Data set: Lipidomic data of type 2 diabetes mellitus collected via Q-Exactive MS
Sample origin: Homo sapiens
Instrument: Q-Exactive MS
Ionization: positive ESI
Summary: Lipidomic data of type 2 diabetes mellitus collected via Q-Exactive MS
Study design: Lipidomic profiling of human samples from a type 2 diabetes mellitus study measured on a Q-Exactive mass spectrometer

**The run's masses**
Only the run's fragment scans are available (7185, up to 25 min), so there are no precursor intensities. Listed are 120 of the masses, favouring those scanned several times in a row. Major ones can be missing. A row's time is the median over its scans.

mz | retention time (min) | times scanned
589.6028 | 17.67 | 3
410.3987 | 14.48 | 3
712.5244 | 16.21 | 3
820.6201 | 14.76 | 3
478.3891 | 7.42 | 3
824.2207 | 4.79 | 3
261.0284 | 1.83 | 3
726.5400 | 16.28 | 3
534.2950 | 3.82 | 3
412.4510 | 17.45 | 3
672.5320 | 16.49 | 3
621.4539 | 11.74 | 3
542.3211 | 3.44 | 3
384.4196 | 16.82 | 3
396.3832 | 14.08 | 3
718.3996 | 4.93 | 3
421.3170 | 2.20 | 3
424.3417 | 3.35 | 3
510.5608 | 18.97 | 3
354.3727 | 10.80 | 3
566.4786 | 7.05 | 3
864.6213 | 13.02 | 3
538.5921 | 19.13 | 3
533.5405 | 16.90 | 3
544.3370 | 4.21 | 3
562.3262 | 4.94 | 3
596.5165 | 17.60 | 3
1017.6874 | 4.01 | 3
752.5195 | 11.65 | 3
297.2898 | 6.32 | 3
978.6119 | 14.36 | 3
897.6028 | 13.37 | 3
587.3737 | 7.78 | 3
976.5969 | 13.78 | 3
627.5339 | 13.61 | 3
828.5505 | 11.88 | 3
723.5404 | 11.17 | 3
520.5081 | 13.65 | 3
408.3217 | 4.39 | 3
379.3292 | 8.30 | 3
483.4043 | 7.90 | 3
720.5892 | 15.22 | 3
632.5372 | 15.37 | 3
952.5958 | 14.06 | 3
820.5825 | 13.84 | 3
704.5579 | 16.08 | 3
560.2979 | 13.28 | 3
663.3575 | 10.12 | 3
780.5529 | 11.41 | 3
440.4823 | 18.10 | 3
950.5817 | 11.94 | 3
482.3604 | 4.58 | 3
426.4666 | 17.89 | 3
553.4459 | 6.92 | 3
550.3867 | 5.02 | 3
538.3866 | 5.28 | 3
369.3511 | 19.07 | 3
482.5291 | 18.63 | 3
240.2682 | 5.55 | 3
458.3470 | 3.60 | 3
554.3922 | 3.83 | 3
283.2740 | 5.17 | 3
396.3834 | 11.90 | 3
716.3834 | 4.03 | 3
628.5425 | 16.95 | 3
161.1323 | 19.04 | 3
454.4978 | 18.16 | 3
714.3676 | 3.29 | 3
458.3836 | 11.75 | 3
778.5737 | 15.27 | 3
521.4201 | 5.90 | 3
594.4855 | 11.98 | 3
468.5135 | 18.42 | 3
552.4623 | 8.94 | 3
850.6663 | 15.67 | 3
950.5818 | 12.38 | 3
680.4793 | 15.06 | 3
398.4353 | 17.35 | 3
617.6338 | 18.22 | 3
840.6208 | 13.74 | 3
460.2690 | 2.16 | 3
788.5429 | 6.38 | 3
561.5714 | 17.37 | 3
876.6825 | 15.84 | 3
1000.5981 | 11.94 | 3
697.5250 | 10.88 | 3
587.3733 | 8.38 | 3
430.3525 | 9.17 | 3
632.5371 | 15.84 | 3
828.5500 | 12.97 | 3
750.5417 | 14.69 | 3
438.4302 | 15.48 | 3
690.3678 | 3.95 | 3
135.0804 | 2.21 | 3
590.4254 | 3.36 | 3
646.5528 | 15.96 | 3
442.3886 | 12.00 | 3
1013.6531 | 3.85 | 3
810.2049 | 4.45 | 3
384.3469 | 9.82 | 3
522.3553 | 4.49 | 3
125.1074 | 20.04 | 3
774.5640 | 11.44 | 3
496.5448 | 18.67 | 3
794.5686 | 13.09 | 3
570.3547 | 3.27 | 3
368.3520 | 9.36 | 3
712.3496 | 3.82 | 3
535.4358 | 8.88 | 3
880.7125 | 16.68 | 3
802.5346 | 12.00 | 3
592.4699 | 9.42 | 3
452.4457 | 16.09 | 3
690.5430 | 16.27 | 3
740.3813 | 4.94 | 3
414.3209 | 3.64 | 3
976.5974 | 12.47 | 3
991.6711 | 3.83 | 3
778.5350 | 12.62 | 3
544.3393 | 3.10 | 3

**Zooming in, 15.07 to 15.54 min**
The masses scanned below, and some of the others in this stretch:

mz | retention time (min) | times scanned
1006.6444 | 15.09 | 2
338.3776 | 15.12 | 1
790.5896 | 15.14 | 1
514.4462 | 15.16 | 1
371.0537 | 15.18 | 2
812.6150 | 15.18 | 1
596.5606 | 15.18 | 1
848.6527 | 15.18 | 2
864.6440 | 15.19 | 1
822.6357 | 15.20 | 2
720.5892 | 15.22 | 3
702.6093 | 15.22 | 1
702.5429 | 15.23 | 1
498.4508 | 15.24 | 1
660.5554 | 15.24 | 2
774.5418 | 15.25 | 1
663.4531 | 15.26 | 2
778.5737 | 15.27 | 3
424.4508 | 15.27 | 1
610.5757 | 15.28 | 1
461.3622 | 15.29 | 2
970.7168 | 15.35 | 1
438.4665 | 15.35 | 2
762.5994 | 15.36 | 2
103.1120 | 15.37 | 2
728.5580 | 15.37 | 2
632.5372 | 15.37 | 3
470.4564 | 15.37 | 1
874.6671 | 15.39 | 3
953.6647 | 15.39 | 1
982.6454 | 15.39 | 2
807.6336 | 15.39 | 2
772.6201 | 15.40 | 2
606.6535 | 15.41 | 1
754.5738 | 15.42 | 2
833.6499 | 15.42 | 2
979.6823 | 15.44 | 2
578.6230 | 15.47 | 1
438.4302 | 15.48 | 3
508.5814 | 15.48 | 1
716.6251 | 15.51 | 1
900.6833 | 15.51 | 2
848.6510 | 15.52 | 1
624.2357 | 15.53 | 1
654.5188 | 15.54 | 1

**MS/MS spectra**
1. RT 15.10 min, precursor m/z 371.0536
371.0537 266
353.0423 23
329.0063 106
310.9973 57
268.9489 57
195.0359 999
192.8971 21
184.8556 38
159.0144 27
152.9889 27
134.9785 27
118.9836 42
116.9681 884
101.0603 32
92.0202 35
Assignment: Likely metal adduct ion.

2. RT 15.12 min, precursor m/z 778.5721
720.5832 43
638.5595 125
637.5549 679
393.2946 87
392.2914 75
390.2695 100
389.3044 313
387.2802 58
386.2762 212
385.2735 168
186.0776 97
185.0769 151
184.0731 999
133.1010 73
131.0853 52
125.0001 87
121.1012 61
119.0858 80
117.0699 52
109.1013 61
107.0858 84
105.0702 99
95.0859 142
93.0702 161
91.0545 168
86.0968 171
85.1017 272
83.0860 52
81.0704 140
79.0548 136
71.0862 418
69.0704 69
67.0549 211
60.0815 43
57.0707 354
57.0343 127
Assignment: Tentative composition C45H81NO7P+. Class: Glycerophospholipids.
Peak assignments:
- 57.0343 C3H5O+
- 57.0707 C4H9+
- 60.0815 C3H10N+
- 67.0549 C5H7+
- 69.0704 C5H9+
- 71.0862 C5H11+
- 79.0548 C6H7+
- 81.0704 C6H9+
- 83.0860 C6H11+
- 85.1017 C6H13+
- 86.0968 C5H12N+
- 91.0545 C7H7+
- 93.0702 C7H9+
- 95.0859 C7H11+
- 105.0702 C8H9+
- 107.0858 C8H11+
- 109.1013 C8H13+
- 117.0699 C9H9+
- 119.0858 C9H11+
- 121.1012 C9H13+
- 125.0001 C2H6O4P+
- 131.0853 C10H11+
- 133.1010 C10H13+
- 184.0731 C5H15NO4P+

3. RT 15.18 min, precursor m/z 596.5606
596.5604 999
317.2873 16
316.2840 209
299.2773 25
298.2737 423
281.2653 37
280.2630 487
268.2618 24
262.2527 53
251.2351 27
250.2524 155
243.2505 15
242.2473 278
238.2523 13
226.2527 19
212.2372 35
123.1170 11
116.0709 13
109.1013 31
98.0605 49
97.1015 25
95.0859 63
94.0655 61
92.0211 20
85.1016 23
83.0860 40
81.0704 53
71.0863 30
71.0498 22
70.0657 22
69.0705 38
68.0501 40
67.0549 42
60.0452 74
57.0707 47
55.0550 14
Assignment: Tentative composition C37H74NO4+.

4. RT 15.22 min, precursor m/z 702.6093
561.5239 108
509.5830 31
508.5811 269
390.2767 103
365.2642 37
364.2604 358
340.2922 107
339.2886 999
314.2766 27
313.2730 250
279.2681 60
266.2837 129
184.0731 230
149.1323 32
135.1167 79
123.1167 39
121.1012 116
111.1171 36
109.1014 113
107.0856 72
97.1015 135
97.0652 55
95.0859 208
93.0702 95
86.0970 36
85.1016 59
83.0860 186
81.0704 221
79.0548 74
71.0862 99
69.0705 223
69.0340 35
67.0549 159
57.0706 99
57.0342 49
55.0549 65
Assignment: Small ions: 135.1167 C10H15+, 121.1012 C9H13+, 109.1014 C8H13+, 107.0856 C8H11+, 97.1015 C7H13+, 97.0652 C6H9O+, 95.0859 C7H11+, 93.0702 C7H9+, 85.1016 C6H13+, 83.0860 C6H11+, 81.0704 C6H9+, 79.0548 C6H7+, 71.0862 C5H11+, 69.0705 C5H9+, 67.0549 C5H7+.

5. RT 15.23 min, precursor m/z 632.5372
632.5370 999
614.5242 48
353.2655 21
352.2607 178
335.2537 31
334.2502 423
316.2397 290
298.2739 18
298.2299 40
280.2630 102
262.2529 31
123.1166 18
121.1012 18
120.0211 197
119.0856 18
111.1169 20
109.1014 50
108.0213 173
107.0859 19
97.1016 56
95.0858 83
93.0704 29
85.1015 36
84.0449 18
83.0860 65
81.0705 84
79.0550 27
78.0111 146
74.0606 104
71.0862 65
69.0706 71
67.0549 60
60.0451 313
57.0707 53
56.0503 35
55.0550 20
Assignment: Small ions: 109.1014 C8H13+, 97.1016 C7H13+, 95.0858 C7H11+, 93.0704 C7H9+, 85.1015 C6H13+, 83.0860 C6H11+, 81.0705 C6H9+, 74.0606 C3H8NO+, 67.0549 C5H7+.

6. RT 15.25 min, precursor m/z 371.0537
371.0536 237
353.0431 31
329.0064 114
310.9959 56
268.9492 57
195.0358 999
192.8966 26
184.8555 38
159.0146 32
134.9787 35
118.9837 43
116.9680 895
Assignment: Likely metal adduct ion.

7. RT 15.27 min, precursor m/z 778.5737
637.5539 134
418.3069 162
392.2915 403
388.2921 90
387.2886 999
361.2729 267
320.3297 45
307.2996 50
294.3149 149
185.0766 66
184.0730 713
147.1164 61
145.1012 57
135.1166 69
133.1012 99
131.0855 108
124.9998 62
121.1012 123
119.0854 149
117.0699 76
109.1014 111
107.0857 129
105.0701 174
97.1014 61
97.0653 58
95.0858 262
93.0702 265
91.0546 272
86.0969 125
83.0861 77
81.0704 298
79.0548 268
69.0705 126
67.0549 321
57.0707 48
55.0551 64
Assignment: Ion formula C45H81NO7P+; adduct and structure open. Class: Glycerophospholipids.
Peak assignments:
- 55.0551 C4H7+
- 57.0707 C4H9+
- 67.0549 C5H7+
- 69.0705 C5H9+
- 79.0548 C6H7+
- 81.0704 C6H9+
- 83.0861 C6H11+
- 86.0969 C5H12N+
- 91.0546 C7H7+
- 93.0702 C7H9+
- 95.0858 C7H11+
- 97.0653 C6H9O+
- 97.1014 C7H13+
- 105.0701 C8H9+
- 107.0857 C8H11+
- 109.1014 C8H13+
- 117.0699 C9H9+
- 119.0854 C9H11+
- 121.1012 C9H13+
- 124.9998 C2H6O4P+
- 131.0855 C10H11+
- 133.1012 C10H13+
- 135.1166 C10H15+
- 145.1012 C11H13+
- 147.1164 C11H15+
- 184.0730 C5H15NO4P+
- 307.2996 C21H39O+

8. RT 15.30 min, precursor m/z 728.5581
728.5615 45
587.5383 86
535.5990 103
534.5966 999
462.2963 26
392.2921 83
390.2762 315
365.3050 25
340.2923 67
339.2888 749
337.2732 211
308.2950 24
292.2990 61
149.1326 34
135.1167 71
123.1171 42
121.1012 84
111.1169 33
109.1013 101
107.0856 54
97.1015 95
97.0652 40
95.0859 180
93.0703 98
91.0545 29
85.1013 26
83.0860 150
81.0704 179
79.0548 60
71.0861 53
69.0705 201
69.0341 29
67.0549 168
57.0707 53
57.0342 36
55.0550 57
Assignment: Ion formula C41H79NO7P+; adduct and structure open.

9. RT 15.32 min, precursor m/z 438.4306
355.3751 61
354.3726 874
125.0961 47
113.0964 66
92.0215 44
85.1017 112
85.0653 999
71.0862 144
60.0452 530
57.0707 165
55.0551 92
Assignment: Tentative composition C28H56NO2+.
Peak assignments:
- 55.0551 C4H7+
- 57.0707 C4H9+
- 60.0452 C2H6NO+
- 71.0862 C5H11+
- 85.0653 C5H9O+
- 85.1017 C6H13+
- 113.0964 C7H13O+
- 125.0961 C8H13O+

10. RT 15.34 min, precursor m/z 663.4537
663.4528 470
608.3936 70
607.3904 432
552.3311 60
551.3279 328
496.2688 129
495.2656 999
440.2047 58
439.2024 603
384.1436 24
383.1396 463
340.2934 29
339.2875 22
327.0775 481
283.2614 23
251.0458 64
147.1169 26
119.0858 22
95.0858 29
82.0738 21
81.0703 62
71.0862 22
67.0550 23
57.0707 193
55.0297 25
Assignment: Likely Tris(2,4-di-tert-butylphenyl)phosphate, CC(C)(C)c1ccc(OP(=O)(Oc2ccc(C(C)(C)C)cc2C(C)(C)C)Oc2ccc(C(C)(C)C)cc2C(C)(C)C)c(C(C)(C)C)c1 or a close isomer (C42H63O4P, [M+H]+).

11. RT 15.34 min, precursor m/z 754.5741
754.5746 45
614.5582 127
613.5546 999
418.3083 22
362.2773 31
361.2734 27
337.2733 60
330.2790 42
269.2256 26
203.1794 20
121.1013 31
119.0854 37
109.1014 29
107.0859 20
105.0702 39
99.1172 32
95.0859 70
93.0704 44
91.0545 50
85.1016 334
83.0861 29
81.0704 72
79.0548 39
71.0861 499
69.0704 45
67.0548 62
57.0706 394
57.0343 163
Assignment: Tentative composition C43H81NO7P+. Class: Glycerophospholipids.
Peak assignments:
- 57.0343 C3H5O+
- 57.0706 C4H9+
- 67.0548 C5H7+
- 69.0704 C5H9+
- 71.0861 C5H11+
- 81.0704 C6H9+
- 85.1016 C6H13+
- 91.0545 C7H7+
- 93.0704 C7H9+
- 95.0859 C7H11+
- 330.2790 C22H36NO+
- 754.5746 C43H81NO7P+ (precursor)

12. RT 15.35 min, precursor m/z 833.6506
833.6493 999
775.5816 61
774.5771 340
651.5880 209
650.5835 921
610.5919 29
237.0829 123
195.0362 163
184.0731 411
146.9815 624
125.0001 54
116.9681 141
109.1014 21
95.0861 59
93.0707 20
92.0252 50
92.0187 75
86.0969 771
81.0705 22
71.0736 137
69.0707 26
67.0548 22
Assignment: Ion formula C47H91N2NaO6P+; adduct and structure open. Class: Sphingolipids.
Peak assignments:
- 86.0969 C5H12N+
- 95.0861 C7H11+
- 146.9815 C2H5NaO4P+
- 774.5771 C44H82NNaO6P+ (loss of C3H9N)
- 833.6493 C47H91N2NaO6P+ (precursor)

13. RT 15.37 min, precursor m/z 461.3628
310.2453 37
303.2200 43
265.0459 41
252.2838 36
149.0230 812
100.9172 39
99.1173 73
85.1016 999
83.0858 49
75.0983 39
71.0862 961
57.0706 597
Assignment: Tentatively CC(C)CCCCCCCCOC(=O)c1ccccc1C(=O)OCCCCCCCC(C)C or a related isomer (C29H48O4, [M+H]+). Class: Benzene and substituted derivatives.
Peak assignments:
- 57.0706 C4H9+
- 71.0862 C5H11+
- 83.0858 C6H11+
- 85.1016 C6H13+
- 99.1173 C7H15+
- 149.0230 C8H5O3+
Possible structures for C29H48O4 [M+H]+ (probability):
- 16% CC(C)CCCCCCCCOC(=O)c1ccccc1C(=O)OCCCCCCCC(C)C
- 8% 1-O-decyl 2-O-undecyl benzene-1,2-dicarboxylate, CCCCCCCCCCCOC(=O)c1ccccc1C(=O)OCCCCCCCCCC
- 5% CC(C)CCCCCCCCCCOC(=O)c1ccccc1C(=O)OCCCCCC(C)C
- 4% 1-O-decyl 2-O-(9-methyldecyl) benzene-1,2-dicarboxylate, CCCCCCCCCCOC(=O)c1ccccc1C(=O)OCCCCCCCCC(C)C
- 3% 2-O-(8-methylnonyl) 1-O-undecyl benzene-1,2-dicarboxylate, CCCCCCCCCCCOC(=O)c1ccccc1C(=O)OCCCCCCCC(C)C
- 64% not listed

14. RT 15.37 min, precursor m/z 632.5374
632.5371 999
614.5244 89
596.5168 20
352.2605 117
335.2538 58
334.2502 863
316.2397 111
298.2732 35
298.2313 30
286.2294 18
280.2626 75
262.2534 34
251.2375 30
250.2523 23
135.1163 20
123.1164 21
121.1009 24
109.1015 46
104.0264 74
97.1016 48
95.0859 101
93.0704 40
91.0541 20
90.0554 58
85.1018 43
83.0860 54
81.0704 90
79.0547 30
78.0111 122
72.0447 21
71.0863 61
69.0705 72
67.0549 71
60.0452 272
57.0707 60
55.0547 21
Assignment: Small ions: 109.1015 C8H13+, 97.1016 C7H13+, 95.0859 C7H11+, 90.0554 C3H8NO2+, 83.0860 C6H11+, 81.0704 C6H9+, 69.0705 C5H9+.

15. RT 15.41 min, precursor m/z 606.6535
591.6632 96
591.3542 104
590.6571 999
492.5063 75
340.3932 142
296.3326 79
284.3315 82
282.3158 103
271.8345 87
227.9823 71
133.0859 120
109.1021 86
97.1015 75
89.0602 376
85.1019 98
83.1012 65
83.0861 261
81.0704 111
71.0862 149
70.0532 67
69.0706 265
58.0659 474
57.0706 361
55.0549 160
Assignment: Tentative composition C41H84NO+. The call may need more than this one scan.
Peak assignments:
- 55.0549 C4H7+
- 57.0706 C4H9+
- 58.0659 C3H8N+
- 69.0706 C5H9+
- 71.0862 C5H11+
- 81.0704 C6H9+
- 83.0861 C6H11+
- 85.1019 C6H13+
- 97.1015 C7H13+
- 109.1021 C8H13+
- 282.3158 C19H40N+
- 284.3315 C19H42N+
- 296.3326 C20H42N+

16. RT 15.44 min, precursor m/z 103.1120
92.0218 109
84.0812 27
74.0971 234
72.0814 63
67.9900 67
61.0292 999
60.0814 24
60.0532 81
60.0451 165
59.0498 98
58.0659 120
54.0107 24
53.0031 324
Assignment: Small ions: 74.0971 C4H12N+, 72.0814 C4H10N+.

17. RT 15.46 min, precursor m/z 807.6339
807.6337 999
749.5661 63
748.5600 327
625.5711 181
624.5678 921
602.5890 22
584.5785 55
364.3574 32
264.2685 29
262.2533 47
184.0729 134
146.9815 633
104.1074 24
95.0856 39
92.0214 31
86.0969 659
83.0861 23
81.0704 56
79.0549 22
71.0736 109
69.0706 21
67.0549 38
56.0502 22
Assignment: Ion formula C45H89N2NaO6P+; adduct and structure open. Class: Sphingolipids.
Peak assignments:
- 67.0549 C5H7+
- 81.0704 C6H9+
- 86.0969 C5H12N+
- 95.0856 C7H11+
- 146.9815 C2H5NaO4P+
- 262.2533 C18H32N+
- 584.5785 C40H74NO+
- 807.6337 C45H89N2NaO6P+ (precursor)

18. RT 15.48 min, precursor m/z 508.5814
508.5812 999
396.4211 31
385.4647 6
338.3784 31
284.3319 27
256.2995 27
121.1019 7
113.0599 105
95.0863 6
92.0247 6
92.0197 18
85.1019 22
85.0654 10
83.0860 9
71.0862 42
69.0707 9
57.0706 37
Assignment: Tentative composition C35H74N+.
Peak assignments:
- 57.0706 C4H9+
- 69.0707 C5H9+
- 71.0862 C5H11+
- 83.0860 C6H11+
- 85.1019 C6H13+
- 256.2995 C17H38N+
- 284.3319 C19H42N+
- 338.3784 C23H48N+ (loss of C12H26)
- 508.5812 C35H74N+ (precursor)
Possible structures for C35H73N [M+H]+ (probability):
- 10% N-hexadecyl-N-methyloctadecan-1-amine, CCCCCCCCCCCCCCCCCCN(C)CCCCCCCCCCCCCCCC
- 90% not listed

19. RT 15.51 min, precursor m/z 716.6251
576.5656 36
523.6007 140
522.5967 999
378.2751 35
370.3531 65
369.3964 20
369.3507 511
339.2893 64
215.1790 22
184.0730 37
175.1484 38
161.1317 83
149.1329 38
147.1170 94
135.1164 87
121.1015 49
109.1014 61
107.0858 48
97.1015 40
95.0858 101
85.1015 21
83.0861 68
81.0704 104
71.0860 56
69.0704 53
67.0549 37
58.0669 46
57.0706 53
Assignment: Small ions: 147.1170 C11H15+, 109.1014 C8H13+, 95.0858 C7H11+, 83.0861 C6H11+, 81.0704 C6H9+, 71.0860 C5H11+, 69.0704 C5H9+.

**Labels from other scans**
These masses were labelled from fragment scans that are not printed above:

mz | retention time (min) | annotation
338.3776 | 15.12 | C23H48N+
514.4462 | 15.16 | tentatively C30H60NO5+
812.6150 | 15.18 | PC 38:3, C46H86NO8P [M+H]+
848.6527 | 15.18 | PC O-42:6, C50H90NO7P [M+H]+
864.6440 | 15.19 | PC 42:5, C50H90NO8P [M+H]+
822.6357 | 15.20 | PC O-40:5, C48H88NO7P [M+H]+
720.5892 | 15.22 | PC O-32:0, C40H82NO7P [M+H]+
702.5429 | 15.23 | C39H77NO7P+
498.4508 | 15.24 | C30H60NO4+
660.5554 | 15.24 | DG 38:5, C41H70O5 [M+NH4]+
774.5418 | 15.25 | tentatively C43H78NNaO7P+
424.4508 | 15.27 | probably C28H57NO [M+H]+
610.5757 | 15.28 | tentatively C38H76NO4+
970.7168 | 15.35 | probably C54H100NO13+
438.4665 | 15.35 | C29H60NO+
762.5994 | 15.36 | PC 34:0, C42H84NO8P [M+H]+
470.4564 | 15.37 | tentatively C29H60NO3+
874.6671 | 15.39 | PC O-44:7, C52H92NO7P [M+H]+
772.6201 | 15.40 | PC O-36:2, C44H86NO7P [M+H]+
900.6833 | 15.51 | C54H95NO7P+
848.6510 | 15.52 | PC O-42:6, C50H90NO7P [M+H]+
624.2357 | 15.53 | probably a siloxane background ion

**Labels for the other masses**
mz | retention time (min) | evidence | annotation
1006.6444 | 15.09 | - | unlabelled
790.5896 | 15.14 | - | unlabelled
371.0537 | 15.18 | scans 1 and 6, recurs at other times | probably a metal adduct ion (perhaps background, or a peak's tail)
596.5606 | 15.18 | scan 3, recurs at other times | tentatively C37H74NO4+ (perhaps background, or a peak's tail)
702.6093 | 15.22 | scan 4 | unlabelled
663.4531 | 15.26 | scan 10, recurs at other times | likely Tris(2,4-di-tert-butylphenyl)phosphate or an isomer, C42H63O4P [M+H]+, usually a lab contaminant (perhaps background, or a peak's tail)
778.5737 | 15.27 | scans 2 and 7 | tentatively C45H81NO7P+
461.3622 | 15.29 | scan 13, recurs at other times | tentatively CC(C)CCCCCCCCOC(=O)c1ccccc1C(=O)OCCCCCCCC(C)C or an isomer, C29H48O4 [M+H]+, usually a lab contaminant (perhaps background, or a peak's tail)
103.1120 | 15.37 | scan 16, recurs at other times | unlabelled (perhaps background, or a peak's tail)
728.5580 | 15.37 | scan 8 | probably C41H79NO7P+
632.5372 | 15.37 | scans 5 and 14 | unlabelled
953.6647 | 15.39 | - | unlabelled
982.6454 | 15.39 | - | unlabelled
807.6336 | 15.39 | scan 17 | C45H89N2NaO6P+
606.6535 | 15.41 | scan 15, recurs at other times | tentatively C41H84NO+ (perhaps background, or a peak's tail)
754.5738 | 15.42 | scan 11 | tentatively C43H81NO7P+
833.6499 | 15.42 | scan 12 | C47H91N2NaO6P+
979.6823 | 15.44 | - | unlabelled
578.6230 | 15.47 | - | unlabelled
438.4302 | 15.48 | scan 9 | tentatively C28H56NO2+
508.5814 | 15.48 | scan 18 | tentatively C35H74N+
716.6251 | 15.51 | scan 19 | unlabelled
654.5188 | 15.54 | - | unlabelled